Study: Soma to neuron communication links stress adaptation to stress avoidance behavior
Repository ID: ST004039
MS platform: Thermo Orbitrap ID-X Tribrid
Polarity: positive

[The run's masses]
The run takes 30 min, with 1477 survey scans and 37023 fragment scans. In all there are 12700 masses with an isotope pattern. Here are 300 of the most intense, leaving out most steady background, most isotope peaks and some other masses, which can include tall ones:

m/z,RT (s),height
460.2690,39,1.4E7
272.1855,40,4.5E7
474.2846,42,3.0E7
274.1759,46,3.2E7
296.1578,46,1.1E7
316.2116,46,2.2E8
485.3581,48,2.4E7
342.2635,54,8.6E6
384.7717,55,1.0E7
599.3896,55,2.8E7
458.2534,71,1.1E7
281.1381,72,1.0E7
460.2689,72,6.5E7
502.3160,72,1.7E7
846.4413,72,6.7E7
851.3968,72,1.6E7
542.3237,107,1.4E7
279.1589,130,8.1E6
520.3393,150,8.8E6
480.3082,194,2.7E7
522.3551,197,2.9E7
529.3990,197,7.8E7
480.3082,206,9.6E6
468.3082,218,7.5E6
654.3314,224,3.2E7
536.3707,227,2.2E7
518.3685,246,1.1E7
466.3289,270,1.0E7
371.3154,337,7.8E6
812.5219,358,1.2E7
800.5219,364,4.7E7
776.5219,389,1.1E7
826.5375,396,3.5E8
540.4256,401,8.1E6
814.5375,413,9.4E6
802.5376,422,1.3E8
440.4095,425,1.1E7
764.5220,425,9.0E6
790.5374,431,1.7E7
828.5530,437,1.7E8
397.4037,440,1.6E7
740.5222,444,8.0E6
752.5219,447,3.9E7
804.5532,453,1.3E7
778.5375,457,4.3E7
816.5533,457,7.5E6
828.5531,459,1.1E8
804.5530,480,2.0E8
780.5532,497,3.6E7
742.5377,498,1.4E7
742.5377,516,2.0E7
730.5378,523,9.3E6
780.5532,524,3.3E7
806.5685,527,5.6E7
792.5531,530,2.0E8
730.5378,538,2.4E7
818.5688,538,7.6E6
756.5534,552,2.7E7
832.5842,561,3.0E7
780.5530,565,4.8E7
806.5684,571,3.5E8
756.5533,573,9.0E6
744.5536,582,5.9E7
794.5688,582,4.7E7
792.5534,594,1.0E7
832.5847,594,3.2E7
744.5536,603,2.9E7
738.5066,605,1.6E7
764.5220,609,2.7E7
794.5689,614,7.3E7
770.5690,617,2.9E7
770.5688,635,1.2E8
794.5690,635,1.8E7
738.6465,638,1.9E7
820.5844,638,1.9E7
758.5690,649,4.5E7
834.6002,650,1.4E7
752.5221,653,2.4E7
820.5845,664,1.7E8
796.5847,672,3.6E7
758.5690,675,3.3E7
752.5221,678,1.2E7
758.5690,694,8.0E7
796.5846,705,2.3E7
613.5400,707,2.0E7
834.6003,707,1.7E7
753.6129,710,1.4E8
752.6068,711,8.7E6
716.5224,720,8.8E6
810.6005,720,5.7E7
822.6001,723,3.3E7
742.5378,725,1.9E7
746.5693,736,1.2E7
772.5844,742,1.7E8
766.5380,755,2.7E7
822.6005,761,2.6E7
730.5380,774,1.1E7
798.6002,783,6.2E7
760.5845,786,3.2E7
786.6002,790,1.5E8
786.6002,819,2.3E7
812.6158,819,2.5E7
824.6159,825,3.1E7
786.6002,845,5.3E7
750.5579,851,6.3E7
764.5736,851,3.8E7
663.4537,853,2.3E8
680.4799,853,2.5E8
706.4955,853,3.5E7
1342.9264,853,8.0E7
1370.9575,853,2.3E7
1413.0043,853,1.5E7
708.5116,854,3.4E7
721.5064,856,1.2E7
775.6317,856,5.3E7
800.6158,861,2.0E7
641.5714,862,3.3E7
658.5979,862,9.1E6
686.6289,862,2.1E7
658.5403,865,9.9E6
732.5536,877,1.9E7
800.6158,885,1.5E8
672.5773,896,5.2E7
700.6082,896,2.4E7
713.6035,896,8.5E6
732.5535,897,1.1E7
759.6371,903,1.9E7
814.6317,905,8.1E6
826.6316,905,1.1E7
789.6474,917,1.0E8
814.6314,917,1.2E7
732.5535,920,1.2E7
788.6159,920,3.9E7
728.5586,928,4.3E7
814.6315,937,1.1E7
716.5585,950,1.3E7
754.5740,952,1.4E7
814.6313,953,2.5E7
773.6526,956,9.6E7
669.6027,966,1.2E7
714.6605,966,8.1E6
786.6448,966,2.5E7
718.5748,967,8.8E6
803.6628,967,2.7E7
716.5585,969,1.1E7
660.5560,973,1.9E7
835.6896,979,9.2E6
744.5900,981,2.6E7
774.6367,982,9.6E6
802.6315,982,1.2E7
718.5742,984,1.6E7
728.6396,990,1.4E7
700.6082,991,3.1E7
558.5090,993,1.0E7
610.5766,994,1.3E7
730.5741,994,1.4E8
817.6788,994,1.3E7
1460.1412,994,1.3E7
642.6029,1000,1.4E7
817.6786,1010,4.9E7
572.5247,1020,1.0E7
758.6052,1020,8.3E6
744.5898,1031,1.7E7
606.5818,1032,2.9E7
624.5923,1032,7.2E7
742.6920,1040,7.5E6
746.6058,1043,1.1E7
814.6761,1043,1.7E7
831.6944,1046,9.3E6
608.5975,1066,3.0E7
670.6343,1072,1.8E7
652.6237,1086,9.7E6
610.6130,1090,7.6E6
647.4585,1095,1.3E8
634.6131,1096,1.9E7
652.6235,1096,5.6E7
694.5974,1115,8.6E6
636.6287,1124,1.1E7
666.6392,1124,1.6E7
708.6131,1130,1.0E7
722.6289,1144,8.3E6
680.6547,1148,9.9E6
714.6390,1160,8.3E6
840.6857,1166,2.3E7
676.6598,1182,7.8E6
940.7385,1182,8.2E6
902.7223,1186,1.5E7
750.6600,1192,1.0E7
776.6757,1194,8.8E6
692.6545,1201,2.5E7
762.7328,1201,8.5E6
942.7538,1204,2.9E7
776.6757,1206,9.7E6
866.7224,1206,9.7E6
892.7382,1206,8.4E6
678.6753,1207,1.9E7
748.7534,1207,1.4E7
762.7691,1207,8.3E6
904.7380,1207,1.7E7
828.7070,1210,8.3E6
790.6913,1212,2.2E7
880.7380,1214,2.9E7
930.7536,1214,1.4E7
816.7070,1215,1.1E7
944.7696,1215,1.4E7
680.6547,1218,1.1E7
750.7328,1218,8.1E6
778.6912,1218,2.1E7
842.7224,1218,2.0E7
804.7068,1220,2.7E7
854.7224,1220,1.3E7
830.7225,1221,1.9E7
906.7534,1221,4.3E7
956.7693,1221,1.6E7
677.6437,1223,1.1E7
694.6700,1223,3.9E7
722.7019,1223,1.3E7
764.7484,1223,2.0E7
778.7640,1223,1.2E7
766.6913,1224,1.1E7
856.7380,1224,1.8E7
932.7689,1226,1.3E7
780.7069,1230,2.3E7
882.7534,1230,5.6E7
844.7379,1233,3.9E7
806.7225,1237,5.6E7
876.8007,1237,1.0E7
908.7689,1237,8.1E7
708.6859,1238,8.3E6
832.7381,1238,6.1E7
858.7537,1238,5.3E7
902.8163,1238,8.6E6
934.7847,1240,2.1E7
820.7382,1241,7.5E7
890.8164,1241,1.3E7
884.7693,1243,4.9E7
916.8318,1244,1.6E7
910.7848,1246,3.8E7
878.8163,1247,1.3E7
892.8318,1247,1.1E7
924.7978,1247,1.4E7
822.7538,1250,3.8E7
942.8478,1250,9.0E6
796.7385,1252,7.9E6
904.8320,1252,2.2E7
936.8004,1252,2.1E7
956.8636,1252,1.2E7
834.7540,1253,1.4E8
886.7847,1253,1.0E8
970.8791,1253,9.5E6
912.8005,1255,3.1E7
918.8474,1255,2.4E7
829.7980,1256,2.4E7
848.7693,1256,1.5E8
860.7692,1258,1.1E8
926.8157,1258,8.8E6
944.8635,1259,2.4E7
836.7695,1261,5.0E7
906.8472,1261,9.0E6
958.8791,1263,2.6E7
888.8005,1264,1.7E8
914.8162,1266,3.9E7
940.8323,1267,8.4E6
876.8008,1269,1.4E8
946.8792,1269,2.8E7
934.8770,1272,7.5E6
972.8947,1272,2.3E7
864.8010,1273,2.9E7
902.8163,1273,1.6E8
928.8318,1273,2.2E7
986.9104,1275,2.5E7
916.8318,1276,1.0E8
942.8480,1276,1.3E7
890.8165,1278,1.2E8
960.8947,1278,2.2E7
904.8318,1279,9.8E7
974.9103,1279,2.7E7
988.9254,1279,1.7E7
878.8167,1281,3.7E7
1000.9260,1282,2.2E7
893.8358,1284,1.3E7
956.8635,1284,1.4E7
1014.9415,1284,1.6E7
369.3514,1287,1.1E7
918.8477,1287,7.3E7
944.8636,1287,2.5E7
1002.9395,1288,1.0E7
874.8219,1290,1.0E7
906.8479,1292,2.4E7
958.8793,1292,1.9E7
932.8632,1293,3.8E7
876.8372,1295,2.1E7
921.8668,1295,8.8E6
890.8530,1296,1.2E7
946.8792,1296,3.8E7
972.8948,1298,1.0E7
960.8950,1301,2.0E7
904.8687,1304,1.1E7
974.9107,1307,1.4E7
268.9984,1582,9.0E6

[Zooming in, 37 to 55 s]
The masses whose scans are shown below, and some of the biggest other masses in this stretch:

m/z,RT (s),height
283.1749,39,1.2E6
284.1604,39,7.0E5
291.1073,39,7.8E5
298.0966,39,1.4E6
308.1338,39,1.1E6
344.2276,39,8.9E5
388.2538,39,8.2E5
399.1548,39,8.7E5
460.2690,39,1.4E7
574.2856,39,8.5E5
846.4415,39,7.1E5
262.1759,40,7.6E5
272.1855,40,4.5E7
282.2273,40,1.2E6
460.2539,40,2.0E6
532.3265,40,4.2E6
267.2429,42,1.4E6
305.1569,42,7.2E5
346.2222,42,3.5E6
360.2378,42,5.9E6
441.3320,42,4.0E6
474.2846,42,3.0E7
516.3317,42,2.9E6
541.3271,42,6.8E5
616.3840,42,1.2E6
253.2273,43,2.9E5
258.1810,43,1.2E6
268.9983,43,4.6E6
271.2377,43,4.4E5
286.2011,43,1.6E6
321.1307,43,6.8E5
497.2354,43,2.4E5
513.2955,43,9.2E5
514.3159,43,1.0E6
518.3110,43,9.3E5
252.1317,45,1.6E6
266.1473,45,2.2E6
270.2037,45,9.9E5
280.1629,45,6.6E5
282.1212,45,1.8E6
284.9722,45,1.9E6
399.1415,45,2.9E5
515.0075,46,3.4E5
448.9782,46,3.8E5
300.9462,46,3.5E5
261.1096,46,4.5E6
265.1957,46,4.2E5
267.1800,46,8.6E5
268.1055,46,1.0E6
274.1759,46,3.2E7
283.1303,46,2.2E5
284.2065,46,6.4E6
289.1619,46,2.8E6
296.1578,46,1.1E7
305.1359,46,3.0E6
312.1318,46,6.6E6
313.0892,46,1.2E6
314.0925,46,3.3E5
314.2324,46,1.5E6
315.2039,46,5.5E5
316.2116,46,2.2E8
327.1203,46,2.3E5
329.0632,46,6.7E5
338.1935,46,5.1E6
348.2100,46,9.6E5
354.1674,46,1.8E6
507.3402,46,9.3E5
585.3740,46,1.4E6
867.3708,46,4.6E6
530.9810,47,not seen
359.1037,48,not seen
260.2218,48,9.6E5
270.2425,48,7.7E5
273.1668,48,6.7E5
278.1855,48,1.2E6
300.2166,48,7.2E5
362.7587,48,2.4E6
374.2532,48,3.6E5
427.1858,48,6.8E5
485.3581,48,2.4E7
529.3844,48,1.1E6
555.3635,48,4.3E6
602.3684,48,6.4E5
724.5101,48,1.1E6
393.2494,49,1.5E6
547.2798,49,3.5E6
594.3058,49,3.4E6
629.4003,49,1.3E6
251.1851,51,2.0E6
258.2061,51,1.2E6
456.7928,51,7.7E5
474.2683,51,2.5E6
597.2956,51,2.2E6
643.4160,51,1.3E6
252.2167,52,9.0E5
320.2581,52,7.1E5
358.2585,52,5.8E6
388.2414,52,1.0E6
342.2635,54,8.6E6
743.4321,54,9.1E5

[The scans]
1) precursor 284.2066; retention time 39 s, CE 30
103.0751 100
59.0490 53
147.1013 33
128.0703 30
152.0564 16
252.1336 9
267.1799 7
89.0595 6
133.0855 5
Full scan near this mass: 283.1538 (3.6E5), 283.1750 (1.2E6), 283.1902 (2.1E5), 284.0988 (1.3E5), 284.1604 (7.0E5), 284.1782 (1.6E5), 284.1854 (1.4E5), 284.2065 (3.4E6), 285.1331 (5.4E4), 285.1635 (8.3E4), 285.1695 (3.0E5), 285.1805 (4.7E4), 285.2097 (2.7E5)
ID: Composition C12H30NO6+; not identified further. Likely class: Organooxygen compounds.
Fragment ions: 59.0490: C3H7O+ | 89.0595: C4H9O2+ | 103.0751: C5H11O2+ | 133.0855: C6H13O3+ | 147.1013: C7H15O3+ | 267.1799: C12H27O6+ loss of NH3

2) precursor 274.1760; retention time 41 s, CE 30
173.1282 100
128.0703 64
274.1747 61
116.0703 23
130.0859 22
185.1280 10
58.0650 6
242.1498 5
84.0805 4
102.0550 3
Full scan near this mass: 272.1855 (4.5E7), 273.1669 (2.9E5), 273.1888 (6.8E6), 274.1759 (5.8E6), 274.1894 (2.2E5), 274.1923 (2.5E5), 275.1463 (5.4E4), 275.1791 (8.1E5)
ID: Best ion formula, uncertain: C12H24N3O4+.
Fragment ions: 58.0650: C3H8N+ | 84.0805: C5H10N+ | 116.0703: C5H10NO2+ | 128.0703: C6H10NO2+ | 130.0859: C6H12NO2+ | 173.1282: C8H17N2O2+ | 185.1280: C9H17N2O2+ loss of C3H7NO2 | 242.1498: C11H20N3O3+ loss of CH4O | 274.1747: precursor

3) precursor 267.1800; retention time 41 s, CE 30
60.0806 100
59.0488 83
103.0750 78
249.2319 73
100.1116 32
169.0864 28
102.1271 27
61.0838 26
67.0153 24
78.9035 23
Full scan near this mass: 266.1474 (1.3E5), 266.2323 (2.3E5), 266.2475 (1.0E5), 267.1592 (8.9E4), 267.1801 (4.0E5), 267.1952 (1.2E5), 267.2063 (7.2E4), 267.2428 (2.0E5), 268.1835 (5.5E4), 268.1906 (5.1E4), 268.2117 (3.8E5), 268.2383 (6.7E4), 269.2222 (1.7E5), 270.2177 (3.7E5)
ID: Comes out with scan 1, and together they fit one molecule, C12H26O6, as [M+NH4]+ there and [M+H]+ here. So this ion is probably C12H27O6+.

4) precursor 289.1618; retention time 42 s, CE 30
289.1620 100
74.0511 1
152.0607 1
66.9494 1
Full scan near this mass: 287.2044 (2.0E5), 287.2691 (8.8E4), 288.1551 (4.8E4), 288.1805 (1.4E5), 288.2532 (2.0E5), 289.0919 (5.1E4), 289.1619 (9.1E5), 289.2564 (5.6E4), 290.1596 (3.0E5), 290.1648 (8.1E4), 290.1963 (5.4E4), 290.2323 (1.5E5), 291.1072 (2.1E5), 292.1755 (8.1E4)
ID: Appears at about the same time as scan 1, and the two masses fit one molecule, C12H26O6, as [M+NH4]+ there and [M+Na]+ here. That would make the ion C12H26NaO6+.

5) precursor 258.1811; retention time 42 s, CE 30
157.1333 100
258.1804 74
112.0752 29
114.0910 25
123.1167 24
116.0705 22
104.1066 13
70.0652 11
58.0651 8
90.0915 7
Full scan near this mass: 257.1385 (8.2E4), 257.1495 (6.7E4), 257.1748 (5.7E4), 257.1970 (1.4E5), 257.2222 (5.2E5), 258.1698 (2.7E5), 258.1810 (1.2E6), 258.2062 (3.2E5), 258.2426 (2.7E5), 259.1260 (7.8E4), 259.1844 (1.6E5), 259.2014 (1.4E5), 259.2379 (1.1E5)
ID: Best ion formula, uncertain: C12H24N3O3+.
Fragment ions: 58.0651: C3H8N+ | 70.0652: C4H8N+ | 90.0915: C4H12NO+ | 104.1066: C5H14NO+ | 112.0752: C6H10NO+ | 114.0910: C6H12NO+ | 116.0705: C5H10NO2+ | 123.1167: C9H15+ | 157.1333: C8H17N2O+ | 258.1804: precursor

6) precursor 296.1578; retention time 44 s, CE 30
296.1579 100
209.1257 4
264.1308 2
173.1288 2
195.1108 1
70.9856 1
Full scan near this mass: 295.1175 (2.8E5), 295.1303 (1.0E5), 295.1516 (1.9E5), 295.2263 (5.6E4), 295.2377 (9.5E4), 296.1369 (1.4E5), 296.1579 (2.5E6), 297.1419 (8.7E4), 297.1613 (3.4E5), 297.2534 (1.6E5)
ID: Comes out with scan 2, and together they fit one molecule, C12H23N3O4, as [M+H]+ there and [M+Na]+ here. The ion is then C12H23N3NaO4+.
Fragment ions: 195.1108: C8H16N2NaO2+ | 209.1257: C9H18N2NaO2+ loss of C3H5NO2 | 264.1308: C11H19N3NaO3+ loss of CH4O | 296.1579: precursor

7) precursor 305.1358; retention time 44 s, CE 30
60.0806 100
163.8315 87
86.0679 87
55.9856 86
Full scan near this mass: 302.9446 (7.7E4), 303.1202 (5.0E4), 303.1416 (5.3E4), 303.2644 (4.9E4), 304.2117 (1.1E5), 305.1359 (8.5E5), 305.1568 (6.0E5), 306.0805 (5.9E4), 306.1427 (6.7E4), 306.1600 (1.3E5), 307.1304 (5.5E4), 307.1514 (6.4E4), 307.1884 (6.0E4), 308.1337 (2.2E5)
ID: Comes out with scan 1, and the two masses fit one molecule, C12H26O6, as [M+NH4]+ there and [M+K]+ here. That would make the ion C12H26KO6+.

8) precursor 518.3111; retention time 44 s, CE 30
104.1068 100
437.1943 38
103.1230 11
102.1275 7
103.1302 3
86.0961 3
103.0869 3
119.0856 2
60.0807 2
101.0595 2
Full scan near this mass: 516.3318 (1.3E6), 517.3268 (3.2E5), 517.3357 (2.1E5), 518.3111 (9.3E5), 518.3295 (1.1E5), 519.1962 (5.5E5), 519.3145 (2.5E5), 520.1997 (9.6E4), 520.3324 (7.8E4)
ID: Fragments with one fitting formula: 104.1068 C5H14NO+, 103.1230 C5H15N2+, 102.1275 C6H16N+.

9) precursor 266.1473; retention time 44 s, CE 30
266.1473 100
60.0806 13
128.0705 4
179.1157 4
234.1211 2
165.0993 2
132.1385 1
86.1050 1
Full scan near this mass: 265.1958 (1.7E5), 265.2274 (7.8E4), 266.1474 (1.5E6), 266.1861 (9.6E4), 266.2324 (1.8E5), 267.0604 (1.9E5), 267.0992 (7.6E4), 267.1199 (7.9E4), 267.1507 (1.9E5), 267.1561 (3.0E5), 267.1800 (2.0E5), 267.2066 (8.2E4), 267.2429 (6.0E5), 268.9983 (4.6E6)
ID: Losses from the precursor: CH4O to 234.1211. Fragments with one fitting formula: 128.0705 C6H10NO2+, 60.0806 C3H10N+. Ranked ion formulas (unconfirmed): C11H21N3NaO3+, score 0.18.

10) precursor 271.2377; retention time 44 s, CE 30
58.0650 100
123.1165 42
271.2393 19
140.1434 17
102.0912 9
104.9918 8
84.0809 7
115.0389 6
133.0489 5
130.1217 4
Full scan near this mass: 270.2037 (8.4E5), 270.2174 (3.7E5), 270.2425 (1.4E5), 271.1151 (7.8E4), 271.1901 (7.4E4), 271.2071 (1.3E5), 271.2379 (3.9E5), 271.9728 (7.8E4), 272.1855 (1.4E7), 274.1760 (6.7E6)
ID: C15H31N2O2+; most likely C15H30N2O2 as [M+H]+. No structure assigned. The spectrum may be mixed.
Fragment ions: 58.0650: C3H8N+ | 84.0809: C5H10N+ | 102.0912: C5H12NO+ | 123.1165: C9H15+ | 130.1217: C7H16NO+ | 140.1434: C9H18N+ | 271.2393: precursor

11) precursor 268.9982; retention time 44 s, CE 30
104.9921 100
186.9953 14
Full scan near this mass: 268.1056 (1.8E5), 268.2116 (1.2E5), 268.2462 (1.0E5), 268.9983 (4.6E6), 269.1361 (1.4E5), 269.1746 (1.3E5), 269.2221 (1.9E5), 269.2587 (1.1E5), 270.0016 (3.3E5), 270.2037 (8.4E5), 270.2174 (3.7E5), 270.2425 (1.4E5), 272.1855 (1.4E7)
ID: Reads as salt cluster ion (C6H9O6Na4+). A better scan would help confirm this.

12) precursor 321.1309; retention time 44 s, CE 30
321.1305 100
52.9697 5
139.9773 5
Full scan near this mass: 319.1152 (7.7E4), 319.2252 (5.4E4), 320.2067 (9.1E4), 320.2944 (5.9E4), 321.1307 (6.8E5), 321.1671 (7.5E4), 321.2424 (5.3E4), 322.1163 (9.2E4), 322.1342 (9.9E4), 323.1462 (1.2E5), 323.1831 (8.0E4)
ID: Composition C12H26KO7+; not identified further. This ion alone may not settle the call.

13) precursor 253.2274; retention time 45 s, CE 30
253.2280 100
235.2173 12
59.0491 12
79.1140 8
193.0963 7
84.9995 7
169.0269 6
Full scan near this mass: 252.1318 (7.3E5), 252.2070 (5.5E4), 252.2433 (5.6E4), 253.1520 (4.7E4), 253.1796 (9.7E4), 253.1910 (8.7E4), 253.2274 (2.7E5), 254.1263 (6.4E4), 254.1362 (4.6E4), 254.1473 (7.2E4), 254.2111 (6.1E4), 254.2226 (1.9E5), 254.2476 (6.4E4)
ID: Composition C15H29N2O+; not identified further. A better scan would help confirm this.

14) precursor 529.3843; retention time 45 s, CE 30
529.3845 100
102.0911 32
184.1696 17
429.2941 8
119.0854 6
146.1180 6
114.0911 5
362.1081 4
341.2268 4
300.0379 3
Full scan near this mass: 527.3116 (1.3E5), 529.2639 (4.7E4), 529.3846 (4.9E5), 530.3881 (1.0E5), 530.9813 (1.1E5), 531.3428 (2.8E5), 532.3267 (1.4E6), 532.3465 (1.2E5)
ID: Composition C28H53N2O7+; not identified further.
Fragment ions: 102.0911: C5H12NO+ | 114.0911: C6H12NO+ | 119.0854: C9H11+ | 146.1180: C7H16NO2+ | 184.1696: C11H22NO+ | 341.2268: C14H33N2O7+ | 429.2941: C22H41N2O6+ | 529.3845: precursor

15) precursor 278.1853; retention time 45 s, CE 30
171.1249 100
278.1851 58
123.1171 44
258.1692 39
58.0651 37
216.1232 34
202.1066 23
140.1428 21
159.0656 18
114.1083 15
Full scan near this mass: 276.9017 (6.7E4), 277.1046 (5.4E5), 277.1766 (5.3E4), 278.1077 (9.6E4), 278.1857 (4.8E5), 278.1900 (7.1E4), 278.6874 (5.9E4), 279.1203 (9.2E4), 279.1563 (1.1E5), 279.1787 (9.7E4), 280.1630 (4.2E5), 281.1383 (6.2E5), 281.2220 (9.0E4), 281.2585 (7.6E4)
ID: Fragments with one fitting formula: 140.1428 C9H18N+, 58.0651 C3H8N+.

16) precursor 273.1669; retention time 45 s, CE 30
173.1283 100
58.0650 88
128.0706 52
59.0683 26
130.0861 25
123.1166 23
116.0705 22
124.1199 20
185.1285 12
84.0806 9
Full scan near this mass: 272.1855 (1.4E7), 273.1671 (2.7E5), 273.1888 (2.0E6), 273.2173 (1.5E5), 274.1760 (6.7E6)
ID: Best ion formula, uncertain: C12H26NaO5+. This ion alone may not settle the call. Some main peaks are unassigned, so the spectrum may be mixed. The spectrum may be mixed.

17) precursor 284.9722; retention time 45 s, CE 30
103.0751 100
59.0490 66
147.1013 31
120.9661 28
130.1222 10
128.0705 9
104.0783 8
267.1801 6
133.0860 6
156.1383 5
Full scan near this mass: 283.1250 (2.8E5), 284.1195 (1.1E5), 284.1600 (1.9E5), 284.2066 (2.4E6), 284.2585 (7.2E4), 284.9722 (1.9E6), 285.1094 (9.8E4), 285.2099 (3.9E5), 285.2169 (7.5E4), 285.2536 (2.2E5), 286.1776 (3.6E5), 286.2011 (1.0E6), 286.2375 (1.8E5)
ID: Fragments with one fitting formula: 59.0490 C3H7O+. The spectrum may be mixed.

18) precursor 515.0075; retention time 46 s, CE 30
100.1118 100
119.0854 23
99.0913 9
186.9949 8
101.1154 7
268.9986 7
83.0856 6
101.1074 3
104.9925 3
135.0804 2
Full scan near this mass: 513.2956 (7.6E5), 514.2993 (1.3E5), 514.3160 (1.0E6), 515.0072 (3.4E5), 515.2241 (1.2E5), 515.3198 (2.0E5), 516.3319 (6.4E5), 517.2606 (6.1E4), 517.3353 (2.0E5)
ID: Fragments with one fitting formula: 119.0854 C9H11+, 100.1118 C6H14N+, 99.0913 C5H11N2+, 83.0856 C6H11+. Ranked ion formulas (unconfirmed): C20H17Cl2N2O8S+, score 0.22. The spectrum may be mixed.

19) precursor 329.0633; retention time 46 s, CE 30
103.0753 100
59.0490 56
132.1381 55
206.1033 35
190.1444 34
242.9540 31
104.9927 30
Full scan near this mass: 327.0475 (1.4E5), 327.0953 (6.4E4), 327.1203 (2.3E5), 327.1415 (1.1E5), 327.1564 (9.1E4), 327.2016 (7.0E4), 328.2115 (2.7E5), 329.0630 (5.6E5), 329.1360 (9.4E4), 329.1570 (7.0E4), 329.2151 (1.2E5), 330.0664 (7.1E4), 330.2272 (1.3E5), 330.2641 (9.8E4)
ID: C12H18KO8+; most likely C12H18O8 as [M+K]+. No structure assigned. This ion alone may not settle the call.
Fragment ions: 59.0490: C3H7O+ | 103.0753: C5H11O2+ | 242.9540: C6H4KO8+ loss of C6H14

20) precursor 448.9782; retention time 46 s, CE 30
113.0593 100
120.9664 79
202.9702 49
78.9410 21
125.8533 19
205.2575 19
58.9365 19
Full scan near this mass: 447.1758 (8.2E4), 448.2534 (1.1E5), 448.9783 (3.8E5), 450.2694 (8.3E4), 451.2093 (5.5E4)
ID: Reads as inorganic or metal-containing ion.

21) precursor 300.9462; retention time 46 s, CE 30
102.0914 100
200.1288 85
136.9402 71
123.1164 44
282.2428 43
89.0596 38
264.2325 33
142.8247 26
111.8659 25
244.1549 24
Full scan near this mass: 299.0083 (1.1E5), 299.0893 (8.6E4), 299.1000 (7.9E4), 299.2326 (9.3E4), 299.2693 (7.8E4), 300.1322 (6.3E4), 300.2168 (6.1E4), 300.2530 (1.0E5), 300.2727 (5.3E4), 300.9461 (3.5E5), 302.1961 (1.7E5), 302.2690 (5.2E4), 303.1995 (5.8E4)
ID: Fragments with one fitting formula: 89.0596 C4H9O2+.

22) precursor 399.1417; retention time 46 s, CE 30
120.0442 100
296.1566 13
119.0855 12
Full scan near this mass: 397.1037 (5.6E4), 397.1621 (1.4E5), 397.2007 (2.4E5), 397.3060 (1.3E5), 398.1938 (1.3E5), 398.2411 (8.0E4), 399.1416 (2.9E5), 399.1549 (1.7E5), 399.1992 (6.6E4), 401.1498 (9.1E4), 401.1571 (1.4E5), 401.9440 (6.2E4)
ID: Best ion formula, uncertain: C17H28KO8+. This ion alone may not settle the call. Some main peaks are unassigned, so the spectrum may be mixed.

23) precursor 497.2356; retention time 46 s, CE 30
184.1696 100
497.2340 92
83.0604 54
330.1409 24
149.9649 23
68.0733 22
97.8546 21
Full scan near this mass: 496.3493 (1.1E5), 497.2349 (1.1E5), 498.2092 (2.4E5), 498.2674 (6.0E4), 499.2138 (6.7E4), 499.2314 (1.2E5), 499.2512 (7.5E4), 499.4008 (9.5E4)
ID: Best ion formula, uncertain: C20H42KO11+. This ion alone may not settle the call. Some main peaks are unassigned, so the spectrum may be mixed.

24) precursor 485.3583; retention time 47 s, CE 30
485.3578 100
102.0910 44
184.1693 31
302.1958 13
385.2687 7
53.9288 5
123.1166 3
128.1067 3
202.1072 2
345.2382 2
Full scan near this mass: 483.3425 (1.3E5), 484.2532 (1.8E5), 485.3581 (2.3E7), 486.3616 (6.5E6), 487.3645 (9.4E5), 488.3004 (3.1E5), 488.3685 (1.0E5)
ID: Composition C26H49N2O6+; not identified further. Likely class: Piperidines.
Fragment ions: 102.0910: C5H12NO+ | 123.1166: C9H15+ | 128.1067: C7H14NO+ | 184.1693: C11H22NO+ | 202.1072: C9H16NO4+ | 302.1958: C15H28NO5+ | 385.2687: C20H37N2O5+ | 485.3578: precursor

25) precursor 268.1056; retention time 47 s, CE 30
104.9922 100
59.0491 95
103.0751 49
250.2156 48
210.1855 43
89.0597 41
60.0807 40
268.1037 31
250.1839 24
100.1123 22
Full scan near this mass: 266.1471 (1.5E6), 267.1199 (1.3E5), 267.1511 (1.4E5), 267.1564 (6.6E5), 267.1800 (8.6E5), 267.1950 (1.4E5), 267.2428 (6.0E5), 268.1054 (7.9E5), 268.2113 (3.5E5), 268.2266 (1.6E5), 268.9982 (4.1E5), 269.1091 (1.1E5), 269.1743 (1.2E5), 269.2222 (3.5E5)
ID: Fragments with one fitting formula: 103.0751 C5H11O2+, 100.1123 C6H14N+, 89.0597 C4H9O2+, 60.0807 C3H10N+, 59.0491 C3H7O+.

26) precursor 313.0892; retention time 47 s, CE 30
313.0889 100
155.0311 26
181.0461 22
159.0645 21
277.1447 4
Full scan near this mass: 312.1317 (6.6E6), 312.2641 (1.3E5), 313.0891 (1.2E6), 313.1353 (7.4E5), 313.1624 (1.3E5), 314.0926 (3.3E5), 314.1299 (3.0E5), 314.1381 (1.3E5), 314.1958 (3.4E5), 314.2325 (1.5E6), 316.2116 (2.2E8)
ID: Comes out with scan 19, and together they fit one molecule, C12H18O8, as [M+K]+ there and [M+Na]+ here. The ion is then C12H18NaO8+.
Ranked candidates for C12H18O8 [M+Na]+: COC(=O)CCC(=O)OCCOC(=O)CCC(=O)OC 17% | 2-(2-acetyloxypropanoyloxy)ethyl 2-acetyloxypropanoate, CC(=O)OC(C)C(=O)OCCOC(=O)C(C)OC(C)=O 11% | 2,3-diacetyloxypropyl 2-acetyloxypropanoate, CC(=O)OCC(COC(=O)C(C)OC(C)=O)OC(C)=O 10% | 2-(3-acetyloxypropanoyloxy)ethyl 3-acetyloxypropanoate, CC(=O)OCCC(=O)OCCOC(=O)CCOC(C)=O 9% | not listed 53%
Fragment ions: 155.0311: C5H8NaO4+ | 159.0645: C7H11O4+ | 181.0461: C7H10NaO4+ | 313.0889: precursor

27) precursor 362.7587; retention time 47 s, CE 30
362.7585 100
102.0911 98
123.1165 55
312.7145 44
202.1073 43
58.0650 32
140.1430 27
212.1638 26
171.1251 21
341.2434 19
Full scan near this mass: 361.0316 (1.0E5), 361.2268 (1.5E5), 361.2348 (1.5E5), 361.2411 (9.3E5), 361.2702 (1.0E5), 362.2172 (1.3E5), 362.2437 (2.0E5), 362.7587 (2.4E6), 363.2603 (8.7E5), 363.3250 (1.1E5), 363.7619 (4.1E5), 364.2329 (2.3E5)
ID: Reads as multiply charged ion. This ion alone may not settle the call.

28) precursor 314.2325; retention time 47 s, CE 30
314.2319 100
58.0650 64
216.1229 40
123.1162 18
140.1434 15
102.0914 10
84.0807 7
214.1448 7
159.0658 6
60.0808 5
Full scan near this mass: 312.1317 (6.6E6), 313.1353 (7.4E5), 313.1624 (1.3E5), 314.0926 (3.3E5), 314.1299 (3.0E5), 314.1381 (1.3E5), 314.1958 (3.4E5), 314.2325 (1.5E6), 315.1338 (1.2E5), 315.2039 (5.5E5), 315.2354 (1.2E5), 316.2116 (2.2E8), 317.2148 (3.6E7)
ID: Composition C17H32NO4+; not identified further.
Fragment ions: 58.0650: C3H8N+ | 60.0808: C3H10N+ | 84.0807: C5H10N+ | 102.0914: C5H12NO+ | 123.1162: C9H15+ | 140.1434: C9H18N+ | 159.0658: C7H11O4+ | 216.1229: C10H18NO4+ loss of C7H14 | 314.2319: precursor

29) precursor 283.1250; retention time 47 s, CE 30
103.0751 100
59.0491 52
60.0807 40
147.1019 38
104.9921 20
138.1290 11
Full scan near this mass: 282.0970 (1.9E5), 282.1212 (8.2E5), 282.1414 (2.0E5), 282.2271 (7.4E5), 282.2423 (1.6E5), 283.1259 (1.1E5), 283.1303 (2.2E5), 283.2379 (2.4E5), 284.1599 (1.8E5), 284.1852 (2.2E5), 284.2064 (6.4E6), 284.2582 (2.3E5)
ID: Fragments with one fitting formula: 103.0751 C5H11O2+, 60.0807 C3H10N+, 59.0491 C3H7O+. Ranked ion formulas (unconfirmed): C8H19N4O7+, score 0.09. The spectrum may be mixed.

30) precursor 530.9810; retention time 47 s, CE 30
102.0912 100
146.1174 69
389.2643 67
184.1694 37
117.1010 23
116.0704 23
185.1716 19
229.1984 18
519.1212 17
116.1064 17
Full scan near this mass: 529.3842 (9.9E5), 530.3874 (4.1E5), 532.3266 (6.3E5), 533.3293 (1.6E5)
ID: Fragments with one fitting formula: 146.1174 C7H16NO2+, 116.1064 C6H14NO+, 116.0704 C5H10NO2+, 102.0912 C5H12NO+.

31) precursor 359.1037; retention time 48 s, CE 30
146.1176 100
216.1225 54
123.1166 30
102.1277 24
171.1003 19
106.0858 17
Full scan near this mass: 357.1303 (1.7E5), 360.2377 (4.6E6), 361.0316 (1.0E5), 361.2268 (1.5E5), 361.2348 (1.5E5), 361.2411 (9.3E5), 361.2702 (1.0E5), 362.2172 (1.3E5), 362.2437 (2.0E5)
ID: Fragments with one fitting formula: 146.1176 C7H16NO2+, 123.1166 C9H15+, 106.0858 C4H12NO2+, 102.1277 C6H16N+. Ranked ion formulas (unconfirmed): C11H24N2O7PS+, score 0.23; C16H20N2NaO4S+, score 0.10.

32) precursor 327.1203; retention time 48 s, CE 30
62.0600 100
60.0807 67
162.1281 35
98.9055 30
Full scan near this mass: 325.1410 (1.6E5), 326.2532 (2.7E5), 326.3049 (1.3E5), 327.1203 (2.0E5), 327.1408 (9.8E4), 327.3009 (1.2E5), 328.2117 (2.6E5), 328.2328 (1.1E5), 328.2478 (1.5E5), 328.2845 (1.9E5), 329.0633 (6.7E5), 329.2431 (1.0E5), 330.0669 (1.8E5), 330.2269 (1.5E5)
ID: Best ion formula, uncertain: C14H24KO6+. This ion alone may not settle the call. The spectrum may be mixed.

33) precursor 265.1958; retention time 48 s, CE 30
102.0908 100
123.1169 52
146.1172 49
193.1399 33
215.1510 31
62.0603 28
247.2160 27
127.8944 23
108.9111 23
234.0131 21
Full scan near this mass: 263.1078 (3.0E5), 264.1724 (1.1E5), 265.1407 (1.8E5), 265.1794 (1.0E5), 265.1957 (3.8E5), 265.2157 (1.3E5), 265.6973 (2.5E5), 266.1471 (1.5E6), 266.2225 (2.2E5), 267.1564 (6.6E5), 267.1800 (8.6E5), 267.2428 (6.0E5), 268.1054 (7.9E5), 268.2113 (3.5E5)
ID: Fragments with one fitting formula: 146.1172 C7H16NO2+, 102.0908 C5H12NO+, 62.0603 C2H8NO+. The spectrum may be mixed.

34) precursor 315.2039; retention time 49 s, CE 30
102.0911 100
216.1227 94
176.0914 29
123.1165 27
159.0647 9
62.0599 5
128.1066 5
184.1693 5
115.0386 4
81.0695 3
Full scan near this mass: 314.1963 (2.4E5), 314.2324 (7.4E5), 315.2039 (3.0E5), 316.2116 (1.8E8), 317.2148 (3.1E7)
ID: Fragments with one fitting formula: 123.1165 C9H15+, 102.0911 C5H12NO+, 62.0599 C2H8NO+.

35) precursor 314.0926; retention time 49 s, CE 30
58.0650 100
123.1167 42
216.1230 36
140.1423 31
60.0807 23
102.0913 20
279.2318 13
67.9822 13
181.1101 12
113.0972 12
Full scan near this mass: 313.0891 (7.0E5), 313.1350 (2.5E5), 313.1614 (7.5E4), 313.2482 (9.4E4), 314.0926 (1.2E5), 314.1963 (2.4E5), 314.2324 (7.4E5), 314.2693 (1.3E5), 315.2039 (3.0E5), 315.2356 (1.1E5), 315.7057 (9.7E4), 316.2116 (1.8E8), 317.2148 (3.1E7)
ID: Composition C12H18NaO8+; not identified further. What was isolated is the M+1 isotope of that ion. The spectrum may be mixed.

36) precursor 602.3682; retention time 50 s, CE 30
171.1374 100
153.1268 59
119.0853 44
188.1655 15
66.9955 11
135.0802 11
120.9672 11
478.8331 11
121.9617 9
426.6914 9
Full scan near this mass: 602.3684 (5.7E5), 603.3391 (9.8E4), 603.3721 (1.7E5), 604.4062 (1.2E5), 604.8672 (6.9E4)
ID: Ranked ion formulas (unconfirmed): C34H52NO8+, score 0.76. If C34H52NO8+: assigned ions: 171.1374 C10H19O2+, 153.1268 C10H17O+, 135.0802 C9H11O+, 119.0853 C9H11+.

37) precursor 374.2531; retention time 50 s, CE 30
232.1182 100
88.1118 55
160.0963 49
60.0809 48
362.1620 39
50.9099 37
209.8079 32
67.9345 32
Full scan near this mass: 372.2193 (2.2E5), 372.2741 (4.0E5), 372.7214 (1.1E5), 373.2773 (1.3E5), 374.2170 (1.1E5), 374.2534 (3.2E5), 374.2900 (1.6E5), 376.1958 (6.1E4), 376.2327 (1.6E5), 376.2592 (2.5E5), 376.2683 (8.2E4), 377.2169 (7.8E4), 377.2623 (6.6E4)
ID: Best ion formula, uncertain: C19H36NO6+. A better scan would help confirm this.
Ranked candidates for C19H35NO6 [M+H]+: Dodecanedioylcarnitine, C[N+](C)(C)C(CCC(=O)[O-])OC(=O)CCCCCCCCCCC(=O)O 11% | not listed 89%
Fragment ions: 60.0809: C3H10N+ | 88.1118: C5H14N+ | 160.0963: C7H14NO3+ | 232.1182: C10H18NO5+

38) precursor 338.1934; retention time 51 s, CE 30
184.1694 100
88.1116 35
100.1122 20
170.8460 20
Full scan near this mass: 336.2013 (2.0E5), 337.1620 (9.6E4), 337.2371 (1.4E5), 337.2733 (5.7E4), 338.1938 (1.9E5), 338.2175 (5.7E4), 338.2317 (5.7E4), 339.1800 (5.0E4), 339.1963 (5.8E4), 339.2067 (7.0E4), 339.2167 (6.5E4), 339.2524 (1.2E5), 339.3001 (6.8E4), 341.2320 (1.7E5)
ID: [M+Na]+ of C16H29NO5; a weak lead is COC(=O)CCC(=O)OCCN1C(C)(C)CC(O)CC1(C)C or something close to it. This ion alone may not settle the call.
Fragment ions: 88.1116: C5H14N+ | 100.1122: C6H14N+ | 184.1694: C11H22NO+

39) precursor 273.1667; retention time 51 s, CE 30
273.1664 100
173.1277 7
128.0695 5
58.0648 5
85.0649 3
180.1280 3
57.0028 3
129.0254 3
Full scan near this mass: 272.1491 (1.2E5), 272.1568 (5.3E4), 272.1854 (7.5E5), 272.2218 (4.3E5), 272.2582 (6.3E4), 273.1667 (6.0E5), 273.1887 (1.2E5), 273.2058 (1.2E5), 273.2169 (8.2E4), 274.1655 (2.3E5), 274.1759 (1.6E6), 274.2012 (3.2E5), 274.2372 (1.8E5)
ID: Composition C12H26NaO5+; not identified further. This ion alone may not settle the call.

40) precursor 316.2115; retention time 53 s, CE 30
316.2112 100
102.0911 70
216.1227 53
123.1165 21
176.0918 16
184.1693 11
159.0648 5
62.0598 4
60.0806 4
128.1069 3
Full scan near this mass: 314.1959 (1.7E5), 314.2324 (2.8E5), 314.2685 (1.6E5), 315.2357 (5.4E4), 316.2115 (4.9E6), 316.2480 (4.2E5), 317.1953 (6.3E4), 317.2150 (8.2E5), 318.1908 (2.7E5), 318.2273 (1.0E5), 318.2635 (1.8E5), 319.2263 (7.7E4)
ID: Appears at about the same time as scan 38, and the two masses fit one molecule, C16H29NO5, as [M+Na]+ there and [M+H]+ here. [M+H]+ of C16H29NO5; a weak lead is COC(=O)CCC(=O)OCCN1C(C)(C)CC(O)CC1(C)C or something close to it.
Ranked candidates for C16H29NO5 [M+H]+: COC(=O)CCC(=O)OCCN1C(C)(C)CC(O)CC1(C)C 33% | C=C(CC(=O)OC)OOCCN1C(C)(C)CC(O)CC1(C)C 13% | CC1(C)CC(O)CC(C)(C)N1CCOC(=O)CCCC(=O)O (in silico) 4% | not listed 50%
Fragment ions: 60.0806: C3H10N+ | 62.0598: C2H8NO+ | 102.0911: C5H12NO+ | 123.1165: C9H15+ | 128.1069: C7H14NO+ | 159.0648: C7H11O4+ | 176.0918: C7H14NO4+ | 184.1693: C11H22NO+ | 216.1227: C10H18NO4+ | 316.2112: precursor

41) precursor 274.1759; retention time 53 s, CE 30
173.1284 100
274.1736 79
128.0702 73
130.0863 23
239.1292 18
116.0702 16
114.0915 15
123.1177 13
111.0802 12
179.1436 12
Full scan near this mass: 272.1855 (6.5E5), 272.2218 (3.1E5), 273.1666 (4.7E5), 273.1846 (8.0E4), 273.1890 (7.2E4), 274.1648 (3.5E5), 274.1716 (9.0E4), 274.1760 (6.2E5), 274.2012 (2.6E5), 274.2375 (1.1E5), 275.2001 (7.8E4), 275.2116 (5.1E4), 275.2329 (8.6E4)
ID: Fragments with one fitting formula: 173.1284 C8H17N2O2+, 130.0863 C6H12NO2+, 128.0702 C6H10NO2+, 116.0702 C5H10NO2+, 114.0915 C6H12NO+, 111.0802 C7H11O+. The spectrum may be mixed.

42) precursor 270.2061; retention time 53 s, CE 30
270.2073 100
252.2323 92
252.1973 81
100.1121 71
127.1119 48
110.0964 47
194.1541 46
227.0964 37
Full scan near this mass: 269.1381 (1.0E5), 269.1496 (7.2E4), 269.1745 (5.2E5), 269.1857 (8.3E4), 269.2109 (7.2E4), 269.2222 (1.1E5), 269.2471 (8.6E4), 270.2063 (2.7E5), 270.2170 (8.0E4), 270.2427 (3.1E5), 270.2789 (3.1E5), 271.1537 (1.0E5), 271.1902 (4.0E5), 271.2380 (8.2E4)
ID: Best ion formula, uncertain: C15H28NO3+. A better scan would help confirm this. The spectrum may be mixed.
Fragment ions: 100.1121: C6H14N+ | 110.0964: C7H12N+ | 127.1119: C8H15O+ | 194.1541: C12H20NO+ loss of C3H8O2 | 270.2073: precursor

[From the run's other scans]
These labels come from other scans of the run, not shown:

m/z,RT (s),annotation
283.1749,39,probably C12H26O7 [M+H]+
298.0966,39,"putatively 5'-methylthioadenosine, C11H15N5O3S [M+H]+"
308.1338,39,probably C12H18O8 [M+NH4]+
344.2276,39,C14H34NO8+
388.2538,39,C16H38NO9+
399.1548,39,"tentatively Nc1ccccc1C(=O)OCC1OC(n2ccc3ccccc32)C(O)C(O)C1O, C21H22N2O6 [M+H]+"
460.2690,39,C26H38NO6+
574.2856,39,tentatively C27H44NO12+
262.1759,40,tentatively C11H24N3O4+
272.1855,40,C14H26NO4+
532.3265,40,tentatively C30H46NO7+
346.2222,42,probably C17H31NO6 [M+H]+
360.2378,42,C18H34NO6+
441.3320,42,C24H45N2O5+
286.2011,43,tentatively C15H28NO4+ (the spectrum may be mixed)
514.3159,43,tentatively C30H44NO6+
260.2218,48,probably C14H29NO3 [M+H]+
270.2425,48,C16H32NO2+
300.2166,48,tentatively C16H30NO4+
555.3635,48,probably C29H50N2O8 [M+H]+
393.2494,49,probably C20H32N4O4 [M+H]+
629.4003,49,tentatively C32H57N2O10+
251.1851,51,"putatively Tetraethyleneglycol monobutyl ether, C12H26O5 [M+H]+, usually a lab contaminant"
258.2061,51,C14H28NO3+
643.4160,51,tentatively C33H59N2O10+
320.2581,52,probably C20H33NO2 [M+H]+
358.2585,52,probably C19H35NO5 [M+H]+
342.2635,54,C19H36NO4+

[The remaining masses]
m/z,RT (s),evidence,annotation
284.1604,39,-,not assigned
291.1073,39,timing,probably [M+H]+ of the molecule that gives 308.1338 (C12H18O8)
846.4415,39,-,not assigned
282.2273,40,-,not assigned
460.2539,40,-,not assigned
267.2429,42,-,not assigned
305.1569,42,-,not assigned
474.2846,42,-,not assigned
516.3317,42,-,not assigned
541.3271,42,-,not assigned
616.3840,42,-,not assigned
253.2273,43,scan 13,probably C15H29N2O+
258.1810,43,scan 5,tentatively C12H24N3O3+
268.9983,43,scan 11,probably a salt cluster ion
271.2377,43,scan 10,probably C15H30N2O2 [M+H]+ (the spectrum may be mixed)
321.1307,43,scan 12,probably C12H26KO7+
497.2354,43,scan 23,tentatively C20H42KO11+ (the spectrum may be mixed)
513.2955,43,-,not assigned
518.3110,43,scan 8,not assigned
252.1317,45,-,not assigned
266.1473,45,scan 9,not assigned
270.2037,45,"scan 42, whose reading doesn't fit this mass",not assigned
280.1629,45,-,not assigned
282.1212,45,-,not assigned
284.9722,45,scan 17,not assigned
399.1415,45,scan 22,tentatively C17H28KO8+ (the spectrum may be mixed)
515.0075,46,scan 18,not assigned
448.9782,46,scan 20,probably an inorganic or metal-containing ion
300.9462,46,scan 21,not assigned
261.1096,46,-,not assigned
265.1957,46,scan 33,not assigned
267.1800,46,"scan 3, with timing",probably [M+H]+ of the molecule that gives 284.2065 (C12H26O6)
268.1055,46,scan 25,not assigned
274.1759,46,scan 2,"tentatively C12H24N3O4+, which with 296.1578 and 312.1318 fits [M+H]+ of C12H23N3O4"
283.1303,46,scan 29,not assigned
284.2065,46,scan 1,"C12H30NO6+, which with 267.1800, 289.1619 and 305.1359 fits [M+NH4]+ of C12H26O6"
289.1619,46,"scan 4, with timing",probably [M+Na]+ of the molecule that gives 284.2065 (C12H26O6)
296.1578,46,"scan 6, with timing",probably [M+Na]+ of the molecule that gives 274.1759 (tentatively C12H23N3O4)
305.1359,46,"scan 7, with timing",probably [M+K]+ of the molecule that gives 284.2065 (C12H26O6)
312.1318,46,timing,probably [M+K]+ of the molecule that gives 274.1759 (tentatively C12H23N3O4)
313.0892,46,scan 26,probably C12H18O8 [M+Na]+
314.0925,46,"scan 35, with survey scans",probably an isotope peak of 313.0892
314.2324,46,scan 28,C17H32NO4+
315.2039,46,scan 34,not assigned
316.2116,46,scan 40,"tentatively COC(=O)CCC(=O)OCCN1C(C)(C)CC(O)CC1(C)C or an isomer, C16H29NO5 [M+H]+, usually a lab contaminant"
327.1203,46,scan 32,tentatively C14H24KO6+ (the spectrum may be mixed)
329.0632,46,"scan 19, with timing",probably [M+K]+ of the molecule that gives 313.0892 (C12H18O8)
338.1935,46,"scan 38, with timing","probably [M+Na]+ of the molecule that gives 316.2116 (tentatively COC(=O)CCC(=O)OCCN1C(C)(C)CC(O)CC1(C)C or an isomer), usually a lab contaminant"
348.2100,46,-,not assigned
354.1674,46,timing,"probably [M+K]+ of the molecule that gives 316.2116 (tentatively COC(=O)CCC(=O)OCCN1C(C)(C)CC(O)CC1(C)C or an isomer), usually a lab contaminant"
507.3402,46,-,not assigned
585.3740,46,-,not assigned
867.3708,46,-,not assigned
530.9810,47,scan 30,not assigned
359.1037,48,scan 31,not assigned
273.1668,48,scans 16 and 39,tentatively C12H26NaO5+ (the spectrum may be mixed)
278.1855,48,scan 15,not assigned
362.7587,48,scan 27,probably a multiply charged ion
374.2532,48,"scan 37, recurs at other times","tentatively C19H36NO6+ (perhaps background, or a peak's tail)"
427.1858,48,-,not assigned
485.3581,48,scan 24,C26H49N2O6+
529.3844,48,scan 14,C28H53N2O7+
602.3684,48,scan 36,not assigned
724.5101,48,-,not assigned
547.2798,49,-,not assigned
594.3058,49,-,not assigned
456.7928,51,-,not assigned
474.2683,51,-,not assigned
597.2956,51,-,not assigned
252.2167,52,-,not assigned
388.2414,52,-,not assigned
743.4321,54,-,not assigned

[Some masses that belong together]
- At 39 s, 2 masses probably come from one molecule, C12H18O8: 308.1338 [M+NH4]+ and 291.1073 [M+H]+.
- At 46 s, 3 masses probably come from one molecule, tentatively COC(=O)CCC(=O)OCCN1C(C)(C)CC(O)CC1(C)C or an isomer (C16H29NO5), usually a lab contaminant: 316.2116 [M+H]+, 338.1935 [M+Na]+ and 354.1674 [M+K]+.
- At 46 s, 2 masses probably come from one molecule, C12H18O8: 313.0892 [M+Na]+ and 329.0632 [M+K]+.
- At 46 s, 3 masses probably come from one molecule, C12H23N3O4: 274.1759 [M+H]+, 296.1578 [M+Na]+ and 312.1318 [M+K]+.
- At 46 s, 4 masses probably come from one molecule, C12H26O6: 284.2065 [M+NH4]+, 267.1800 [M+H]+, 289.1619 [M+Na]+ and 305.1359 [M+K]+.